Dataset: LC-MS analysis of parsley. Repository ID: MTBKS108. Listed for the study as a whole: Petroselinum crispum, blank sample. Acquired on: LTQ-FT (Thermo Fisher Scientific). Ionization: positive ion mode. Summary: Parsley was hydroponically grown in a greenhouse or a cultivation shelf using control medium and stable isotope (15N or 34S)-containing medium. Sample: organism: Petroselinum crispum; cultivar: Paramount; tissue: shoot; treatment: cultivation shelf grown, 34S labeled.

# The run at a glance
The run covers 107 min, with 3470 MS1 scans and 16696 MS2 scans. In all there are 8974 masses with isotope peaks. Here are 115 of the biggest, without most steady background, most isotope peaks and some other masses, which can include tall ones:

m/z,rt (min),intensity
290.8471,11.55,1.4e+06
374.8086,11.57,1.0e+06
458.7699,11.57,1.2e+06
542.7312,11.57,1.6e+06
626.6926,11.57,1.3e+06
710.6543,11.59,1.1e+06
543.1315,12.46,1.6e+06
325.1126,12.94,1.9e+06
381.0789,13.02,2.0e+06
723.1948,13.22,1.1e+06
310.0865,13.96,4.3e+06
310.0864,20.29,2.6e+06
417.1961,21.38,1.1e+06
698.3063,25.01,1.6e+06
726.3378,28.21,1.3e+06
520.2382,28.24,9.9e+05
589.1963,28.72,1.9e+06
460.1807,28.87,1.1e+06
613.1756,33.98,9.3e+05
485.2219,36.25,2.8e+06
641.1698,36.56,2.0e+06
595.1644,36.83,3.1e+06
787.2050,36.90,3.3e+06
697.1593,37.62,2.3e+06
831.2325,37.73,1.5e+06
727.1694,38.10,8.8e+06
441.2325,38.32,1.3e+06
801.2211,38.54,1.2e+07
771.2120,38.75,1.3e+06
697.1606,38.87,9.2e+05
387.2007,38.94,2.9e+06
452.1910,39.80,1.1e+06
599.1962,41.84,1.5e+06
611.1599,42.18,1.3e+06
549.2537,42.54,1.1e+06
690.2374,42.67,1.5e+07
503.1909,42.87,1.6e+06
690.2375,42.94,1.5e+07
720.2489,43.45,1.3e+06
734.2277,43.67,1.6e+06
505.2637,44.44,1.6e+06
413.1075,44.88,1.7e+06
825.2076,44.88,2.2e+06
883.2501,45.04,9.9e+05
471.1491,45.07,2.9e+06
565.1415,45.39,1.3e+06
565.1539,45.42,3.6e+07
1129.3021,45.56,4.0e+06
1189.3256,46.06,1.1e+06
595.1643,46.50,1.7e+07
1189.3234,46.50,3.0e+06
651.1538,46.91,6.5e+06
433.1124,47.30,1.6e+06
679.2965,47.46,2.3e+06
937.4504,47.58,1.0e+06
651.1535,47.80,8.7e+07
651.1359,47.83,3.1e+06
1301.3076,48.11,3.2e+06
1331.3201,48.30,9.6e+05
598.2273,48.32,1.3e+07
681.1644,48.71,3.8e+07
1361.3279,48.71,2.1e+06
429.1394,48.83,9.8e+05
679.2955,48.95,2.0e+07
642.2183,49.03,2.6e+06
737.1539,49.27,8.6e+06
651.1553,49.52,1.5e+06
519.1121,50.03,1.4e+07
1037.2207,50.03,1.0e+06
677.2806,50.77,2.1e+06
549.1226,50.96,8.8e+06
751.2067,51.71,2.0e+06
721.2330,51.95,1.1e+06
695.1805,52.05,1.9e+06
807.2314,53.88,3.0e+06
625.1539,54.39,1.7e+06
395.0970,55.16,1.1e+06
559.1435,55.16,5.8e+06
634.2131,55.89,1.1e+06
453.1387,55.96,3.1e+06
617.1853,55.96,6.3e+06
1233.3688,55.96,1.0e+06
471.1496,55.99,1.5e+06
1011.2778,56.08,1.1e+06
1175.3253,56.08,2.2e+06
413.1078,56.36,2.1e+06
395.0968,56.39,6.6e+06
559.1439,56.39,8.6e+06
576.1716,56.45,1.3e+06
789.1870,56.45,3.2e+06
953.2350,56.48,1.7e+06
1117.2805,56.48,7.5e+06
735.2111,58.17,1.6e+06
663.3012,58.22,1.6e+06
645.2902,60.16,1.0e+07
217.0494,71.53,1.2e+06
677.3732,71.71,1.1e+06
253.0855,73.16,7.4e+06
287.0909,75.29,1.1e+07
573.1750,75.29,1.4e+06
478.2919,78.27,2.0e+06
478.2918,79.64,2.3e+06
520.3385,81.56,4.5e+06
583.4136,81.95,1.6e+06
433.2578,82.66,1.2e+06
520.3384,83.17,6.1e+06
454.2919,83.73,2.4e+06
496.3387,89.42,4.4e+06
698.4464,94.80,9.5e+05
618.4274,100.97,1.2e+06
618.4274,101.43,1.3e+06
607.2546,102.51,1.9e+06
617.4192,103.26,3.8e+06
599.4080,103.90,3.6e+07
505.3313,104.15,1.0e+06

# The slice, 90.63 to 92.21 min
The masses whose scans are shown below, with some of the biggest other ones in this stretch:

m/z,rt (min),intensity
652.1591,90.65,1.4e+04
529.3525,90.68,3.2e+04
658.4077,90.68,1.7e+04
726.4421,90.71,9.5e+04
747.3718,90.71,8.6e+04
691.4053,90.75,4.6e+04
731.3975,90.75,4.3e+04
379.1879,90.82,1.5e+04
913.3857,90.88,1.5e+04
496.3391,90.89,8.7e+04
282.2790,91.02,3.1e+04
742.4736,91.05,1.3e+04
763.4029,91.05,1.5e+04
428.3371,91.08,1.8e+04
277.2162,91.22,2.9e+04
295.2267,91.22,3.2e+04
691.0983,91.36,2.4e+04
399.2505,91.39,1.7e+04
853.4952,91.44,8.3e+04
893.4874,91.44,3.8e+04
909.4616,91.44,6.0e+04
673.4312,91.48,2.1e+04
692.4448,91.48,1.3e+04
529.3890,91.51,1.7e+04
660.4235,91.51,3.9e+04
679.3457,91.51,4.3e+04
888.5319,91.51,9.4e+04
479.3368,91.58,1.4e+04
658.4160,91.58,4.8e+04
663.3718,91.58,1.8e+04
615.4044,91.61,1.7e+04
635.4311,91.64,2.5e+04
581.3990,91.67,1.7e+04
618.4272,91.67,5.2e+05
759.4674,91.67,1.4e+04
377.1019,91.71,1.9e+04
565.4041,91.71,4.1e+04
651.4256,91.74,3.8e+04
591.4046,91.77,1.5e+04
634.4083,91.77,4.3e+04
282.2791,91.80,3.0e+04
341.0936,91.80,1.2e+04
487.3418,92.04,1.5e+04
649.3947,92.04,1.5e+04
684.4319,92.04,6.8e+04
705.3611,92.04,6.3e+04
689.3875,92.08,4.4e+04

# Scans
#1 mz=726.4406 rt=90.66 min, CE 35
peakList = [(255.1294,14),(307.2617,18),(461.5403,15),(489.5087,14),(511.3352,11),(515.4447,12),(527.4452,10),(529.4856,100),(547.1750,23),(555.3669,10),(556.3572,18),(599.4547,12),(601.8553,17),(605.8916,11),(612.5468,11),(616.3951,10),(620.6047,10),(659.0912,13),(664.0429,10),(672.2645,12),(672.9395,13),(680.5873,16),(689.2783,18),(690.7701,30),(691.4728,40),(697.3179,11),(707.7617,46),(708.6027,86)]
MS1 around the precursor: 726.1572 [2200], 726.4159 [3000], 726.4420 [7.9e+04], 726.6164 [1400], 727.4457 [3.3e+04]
Best ion formula, uncertain: C38H64NO12+. This ion alone may not settle the call. Some main peaks are unassigned, so the spectrum may be mixed.

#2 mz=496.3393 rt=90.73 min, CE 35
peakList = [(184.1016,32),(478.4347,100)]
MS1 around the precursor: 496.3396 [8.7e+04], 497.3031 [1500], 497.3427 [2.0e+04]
Best ion formula, uncertain: C24H51NO7P+. A better scan would help confirm this. Some main peaks are unassigned, so the spectrum may be mixed.

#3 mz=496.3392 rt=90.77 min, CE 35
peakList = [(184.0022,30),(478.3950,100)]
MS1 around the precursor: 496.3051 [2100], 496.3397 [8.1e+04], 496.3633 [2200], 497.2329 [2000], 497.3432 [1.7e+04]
Best ion formula, uncertain: C24H51NO7P+. Some main peaks are unassigned, so the spectrum may be mixed.

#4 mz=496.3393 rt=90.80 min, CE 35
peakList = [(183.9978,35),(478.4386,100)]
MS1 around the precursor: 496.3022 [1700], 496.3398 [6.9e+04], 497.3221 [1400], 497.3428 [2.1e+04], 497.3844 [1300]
Best ion formula, uncertain: C24H51NO7P+. A better scan would help confirm this. Some main peaks are unassigned, so the spectrum may be mixed.

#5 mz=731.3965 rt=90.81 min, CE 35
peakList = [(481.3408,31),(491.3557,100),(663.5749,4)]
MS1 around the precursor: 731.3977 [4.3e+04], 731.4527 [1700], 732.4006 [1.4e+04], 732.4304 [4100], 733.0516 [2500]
Appears at about the same time as scan 1, and the two masses fit one molecule, C38H60O12, as [M+NH4]+ there and [M+Na]+ here. The ion is then C38H60NaO12+.

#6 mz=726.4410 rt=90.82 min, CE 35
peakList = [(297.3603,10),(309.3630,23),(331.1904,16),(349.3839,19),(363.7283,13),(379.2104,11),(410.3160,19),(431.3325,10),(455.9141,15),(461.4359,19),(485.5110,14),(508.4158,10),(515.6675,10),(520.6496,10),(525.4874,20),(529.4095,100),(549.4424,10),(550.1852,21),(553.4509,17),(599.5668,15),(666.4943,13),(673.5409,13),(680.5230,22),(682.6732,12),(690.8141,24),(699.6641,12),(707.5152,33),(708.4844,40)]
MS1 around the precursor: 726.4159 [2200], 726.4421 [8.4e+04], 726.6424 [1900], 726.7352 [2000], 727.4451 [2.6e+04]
Best ion formula, uncertain: C38H64NO12+. This ion alone may not settle the call. Some main peaks are unassigned, so the spectrum may be mixed.

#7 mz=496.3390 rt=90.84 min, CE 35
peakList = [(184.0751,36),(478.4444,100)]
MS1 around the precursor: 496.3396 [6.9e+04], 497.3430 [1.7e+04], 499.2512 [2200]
Best ion formula, uncertain: C24H51NO7P+. Some main peaks are unassigned, so the spectrum may be mixed.

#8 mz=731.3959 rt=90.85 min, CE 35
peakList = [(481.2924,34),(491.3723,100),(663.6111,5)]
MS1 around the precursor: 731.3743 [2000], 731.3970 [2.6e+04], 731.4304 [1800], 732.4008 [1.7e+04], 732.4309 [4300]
Comes out with scan 1, and the two masses fit one molecule, C38H60O12, as [M+NH4]+ there and [M+Na]+ here. The ion is then C38H60NaO12+.
Peak formulas, by exact mass: m/z 481.2924 C28H42NaO5+

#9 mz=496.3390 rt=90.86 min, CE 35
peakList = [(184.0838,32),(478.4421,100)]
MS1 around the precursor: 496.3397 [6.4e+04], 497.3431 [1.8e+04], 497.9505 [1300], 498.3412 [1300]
Best ion formula, uncertain: C24H51NO7P+. A better scan would help confirm this. Some main peaks are unassigned, so the spectrum may be mixed.

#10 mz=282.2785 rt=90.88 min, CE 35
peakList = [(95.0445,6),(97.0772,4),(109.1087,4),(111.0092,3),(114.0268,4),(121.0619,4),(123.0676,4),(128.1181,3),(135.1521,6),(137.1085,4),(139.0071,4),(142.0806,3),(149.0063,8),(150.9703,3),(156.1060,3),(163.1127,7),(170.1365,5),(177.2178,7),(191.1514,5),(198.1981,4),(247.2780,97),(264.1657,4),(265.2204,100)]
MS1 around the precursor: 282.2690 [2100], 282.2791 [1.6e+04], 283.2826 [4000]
Best ion formula, uncertain: C18H36NO+. A better scan would help confirm this. Some main peaks are unassigned, so the spectrum may be mixed.

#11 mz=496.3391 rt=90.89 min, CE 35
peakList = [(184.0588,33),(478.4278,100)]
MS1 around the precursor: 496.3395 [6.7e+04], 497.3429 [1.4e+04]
Best ion formula, uncertain: C24H51NO7P+. A better scan would help confirm this. Some main peaks are unassigned, so the spectrum may be mixed.

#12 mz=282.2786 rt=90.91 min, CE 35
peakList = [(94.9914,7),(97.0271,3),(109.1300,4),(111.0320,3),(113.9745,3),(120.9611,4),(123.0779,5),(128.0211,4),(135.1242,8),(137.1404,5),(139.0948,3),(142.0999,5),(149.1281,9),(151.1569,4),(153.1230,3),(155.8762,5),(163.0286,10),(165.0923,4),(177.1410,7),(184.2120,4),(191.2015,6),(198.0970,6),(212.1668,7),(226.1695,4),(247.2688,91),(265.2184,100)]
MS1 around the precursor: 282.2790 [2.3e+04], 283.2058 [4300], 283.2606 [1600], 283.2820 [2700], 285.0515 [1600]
Best ion formula, uncertain: C18H36NO+. A better scan would help confirm this. Some main peaks are unassigned, so the spectrum may be mixed.

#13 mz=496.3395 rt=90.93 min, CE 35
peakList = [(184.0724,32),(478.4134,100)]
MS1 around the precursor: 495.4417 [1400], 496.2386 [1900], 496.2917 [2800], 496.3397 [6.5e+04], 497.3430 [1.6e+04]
Best ion formula, uncertain: C24H51NO7P+. A better scan would help confirm this. Some main peaks are unassigned, so the spectrum may be mixed.

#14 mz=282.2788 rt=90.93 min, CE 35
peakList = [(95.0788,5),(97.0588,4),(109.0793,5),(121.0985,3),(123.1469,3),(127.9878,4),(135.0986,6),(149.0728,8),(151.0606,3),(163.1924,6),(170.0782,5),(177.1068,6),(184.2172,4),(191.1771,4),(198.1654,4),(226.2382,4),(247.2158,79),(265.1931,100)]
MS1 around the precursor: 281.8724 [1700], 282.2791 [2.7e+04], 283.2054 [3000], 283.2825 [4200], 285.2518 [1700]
Best ion formula, uncertain: C18H36NO+. Some main peaks are unassigned, so the spectrum may be mixed.

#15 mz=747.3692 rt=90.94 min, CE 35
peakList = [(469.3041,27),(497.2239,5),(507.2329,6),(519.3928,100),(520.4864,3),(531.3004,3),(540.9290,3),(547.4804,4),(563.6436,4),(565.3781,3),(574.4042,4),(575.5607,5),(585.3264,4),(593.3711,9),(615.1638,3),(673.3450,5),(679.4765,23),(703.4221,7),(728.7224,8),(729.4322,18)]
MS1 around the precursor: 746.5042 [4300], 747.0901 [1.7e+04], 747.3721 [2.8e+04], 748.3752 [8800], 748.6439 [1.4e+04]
This mass peaks at the same time as that of scan 1, and together they fit one molecule, C38H60O12, as [M+NH4]+ there and [M+K]+ here. Going by this scan only: Candidate ion formulas, none certain: C38H55N2O13+ 0.14. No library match.

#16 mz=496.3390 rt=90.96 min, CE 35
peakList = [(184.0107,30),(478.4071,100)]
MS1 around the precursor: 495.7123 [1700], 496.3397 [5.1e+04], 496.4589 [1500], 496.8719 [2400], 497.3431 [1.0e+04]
Best ion formula, uncertain: C24H51NO7P+. A better scan would help confirm this. Some main peaks are unassigned, so the spectrum may be mixed.

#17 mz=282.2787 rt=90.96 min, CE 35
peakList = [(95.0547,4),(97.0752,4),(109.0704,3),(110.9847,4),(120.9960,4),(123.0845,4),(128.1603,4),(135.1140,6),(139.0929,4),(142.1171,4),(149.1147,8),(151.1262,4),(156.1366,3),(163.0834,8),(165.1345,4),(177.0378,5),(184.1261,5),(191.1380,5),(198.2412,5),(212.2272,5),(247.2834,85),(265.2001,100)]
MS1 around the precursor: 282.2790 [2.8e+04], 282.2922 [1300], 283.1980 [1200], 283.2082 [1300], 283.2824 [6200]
Best ion formula, uncertain: C18H36NO+. A better scan would help confirm this. Some main peaks are unassigned, so the spectrum may be mixed.

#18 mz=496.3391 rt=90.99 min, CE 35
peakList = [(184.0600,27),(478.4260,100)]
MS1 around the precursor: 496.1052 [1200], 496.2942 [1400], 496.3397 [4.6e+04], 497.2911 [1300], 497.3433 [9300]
Best ion formula, uncertain: C24H51NO7P+. Some main peaks are unassigned, so the spectrum may be mixed.

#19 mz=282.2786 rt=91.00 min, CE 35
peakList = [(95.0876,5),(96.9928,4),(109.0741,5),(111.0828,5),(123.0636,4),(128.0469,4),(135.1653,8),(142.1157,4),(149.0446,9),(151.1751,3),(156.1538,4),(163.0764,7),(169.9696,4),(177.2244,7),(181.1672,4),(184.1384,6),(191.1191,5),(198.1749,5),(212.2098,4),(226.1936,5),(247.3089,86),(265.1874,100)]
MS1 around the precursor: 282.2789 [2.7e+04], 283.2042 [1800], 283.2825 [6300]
Best ion formula, uncertain: C18H36NO+. A better scan would help confirm this. Some main peaks are unassigned, so the spectrum may be mixed.

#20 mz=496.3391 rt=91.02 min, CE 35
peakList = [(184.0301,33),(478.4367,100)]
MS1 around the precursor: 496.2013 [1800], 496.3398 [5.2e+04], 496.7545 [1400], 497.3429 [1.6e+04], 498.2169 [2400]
Best ion formula, uncertain: C24H51NO7P+. A better scan would help confirm this. Some main peaks are unassigned, so the spectrum may be mixed.

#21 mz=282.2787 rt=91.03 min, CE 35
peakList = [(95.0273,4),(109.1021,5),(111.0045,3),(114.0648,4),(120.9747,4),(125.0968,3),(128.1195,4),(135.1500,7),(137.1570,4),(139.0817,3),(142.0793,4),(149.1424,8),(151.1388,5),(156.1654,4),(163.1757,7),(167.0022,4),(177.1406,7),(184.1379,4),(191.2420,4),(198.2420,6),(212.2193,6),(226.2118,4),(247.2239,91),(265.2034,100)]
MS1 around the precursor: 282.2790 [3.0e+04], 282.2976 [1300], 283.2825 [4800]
Best ion formula, uncertain: C18H36NO+. Some main peaks are unassigned, so the spectrum may be mixed.

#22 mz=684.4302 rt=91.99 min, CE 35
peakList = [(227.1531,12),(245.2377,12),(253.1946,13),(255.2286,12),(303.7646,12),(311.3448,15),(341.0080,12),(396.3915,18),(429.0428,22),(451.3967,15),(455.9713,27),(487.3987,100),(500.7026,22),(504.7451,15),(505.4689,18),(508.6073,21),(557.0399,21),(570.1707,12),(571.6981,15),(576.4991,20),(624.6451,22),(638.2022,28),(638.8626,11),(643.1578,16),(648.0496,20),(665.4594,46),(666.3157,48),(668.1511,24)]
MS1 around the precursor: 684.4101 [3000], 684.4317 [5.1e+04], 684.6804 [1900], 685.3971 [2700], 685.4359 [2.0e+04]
Best ion formula, uncertain: C36H62NO11+. This ion alone may not settle the call. Some main peaks are unassigned, so the spectrum may be mixed.

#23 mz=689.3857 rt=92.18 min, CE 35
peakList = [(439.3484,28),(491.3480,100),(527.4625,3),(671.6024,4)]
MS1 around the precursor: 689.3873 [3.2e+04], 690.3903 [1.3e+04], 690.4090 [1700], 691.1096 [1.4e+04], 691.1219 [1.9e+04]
Appears at about the same time as scan 22, and together they fit one molecule, C36H58O11, as [M+NH4]+ there and [M+Na]+ here. That would make the ion C36H58NaO11+.
Peak formulas, by exact mass: m/z 491.3480 C31H48NaO3+ (loss of C5H10O8)

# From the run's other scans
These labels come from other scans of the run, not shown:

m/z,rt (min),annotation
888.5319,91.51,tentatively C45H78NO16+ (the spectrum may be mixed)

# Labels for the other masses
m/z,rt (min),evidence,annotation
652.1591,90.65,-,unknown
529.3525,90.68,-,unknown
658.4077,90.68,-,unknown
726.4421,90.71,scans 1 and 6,"tentatively C38H64NO12+ (the spectrum may be mixed), which with 731.3975 and 747.3718 fits [M+NH4]+ of C38H60O12"
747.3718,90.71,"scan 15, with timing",probably [M+K]+ of the molecule that gives 726.4421 (tentatively C38H60O12)
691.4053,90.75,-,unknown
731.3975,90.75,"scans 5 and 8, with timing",probably [M+Na]+ of the molecule that gives 726.4421 (tentatively C38H60O12)
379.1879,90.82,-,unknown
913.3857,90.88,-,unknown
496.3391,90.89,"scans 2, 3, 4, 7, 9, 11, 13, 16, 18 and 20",tentatively C24H51NO7P+ (the spectrum may be mixed)
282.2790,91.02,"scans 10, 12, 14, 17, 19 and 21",tentatively C18H36NO+ (the spectrum may be mixed)
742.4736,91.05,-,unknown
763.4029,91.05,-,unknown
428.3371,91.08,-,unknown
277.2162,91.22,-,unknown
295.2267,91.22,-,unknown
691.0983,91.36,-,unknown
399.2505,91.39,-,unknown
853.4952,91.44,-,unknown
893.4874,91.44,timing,probably [M+Na]+ of the molecule that gives 888.5319 (tentatively C45H74O16)
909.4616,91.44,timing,probably [M+K]+ of the molecule that gives 888.5319 (tentatively C45H74O16)
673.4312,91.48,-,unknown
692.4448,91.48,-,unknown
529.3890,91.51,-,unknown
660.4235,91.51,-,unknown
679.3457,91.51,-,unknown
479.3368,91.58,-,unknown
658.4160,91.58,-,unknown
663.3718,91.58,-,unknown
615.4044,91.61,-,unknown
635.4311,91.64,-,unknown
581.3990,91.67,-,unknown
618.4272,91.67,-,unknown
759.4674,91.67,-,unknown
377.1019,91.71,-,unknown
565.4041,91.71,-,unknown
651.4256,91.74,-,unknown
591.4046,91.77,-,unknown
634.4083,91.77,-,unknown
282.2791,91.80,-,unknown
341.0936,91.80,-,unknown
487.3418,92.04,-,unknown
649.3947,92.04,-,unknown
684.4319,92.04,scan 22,"tentatively C36H62NO11+ (the spectrum may be mixed), which with 689.3875 and 705.3611 fits [M+NH4]+ of C36H58O11"
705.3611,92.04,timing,probably [M+K]+ of the molecule that gives 684.4319 (tentatively C36H58O11)
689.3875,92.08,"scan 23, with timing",probably [M+Na]+ of the molecule that gives 684.4319 (tentatively C36H58O11)

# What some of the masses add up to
- At 90.71 min, 3 masses probably come from one molecule, C38H60O12: 726.4421 [M+NH4]+, 731.3975 [M+Na]+ and 747.3718 [M+K]+.
- At 91.51 min, 3 masses probably come from one molecule, C45H74O16: 888.5319 [M+NH4]+, 893.4874 [M+Na]+ and 909.4616 [M+K]+.
- At 92.04 min, 3 masses probably come from one molecule, C36H58O11: 684.4319 [M+NH4]+, 689.3875 [M+Na]+ and 705.3611 [M+K]+.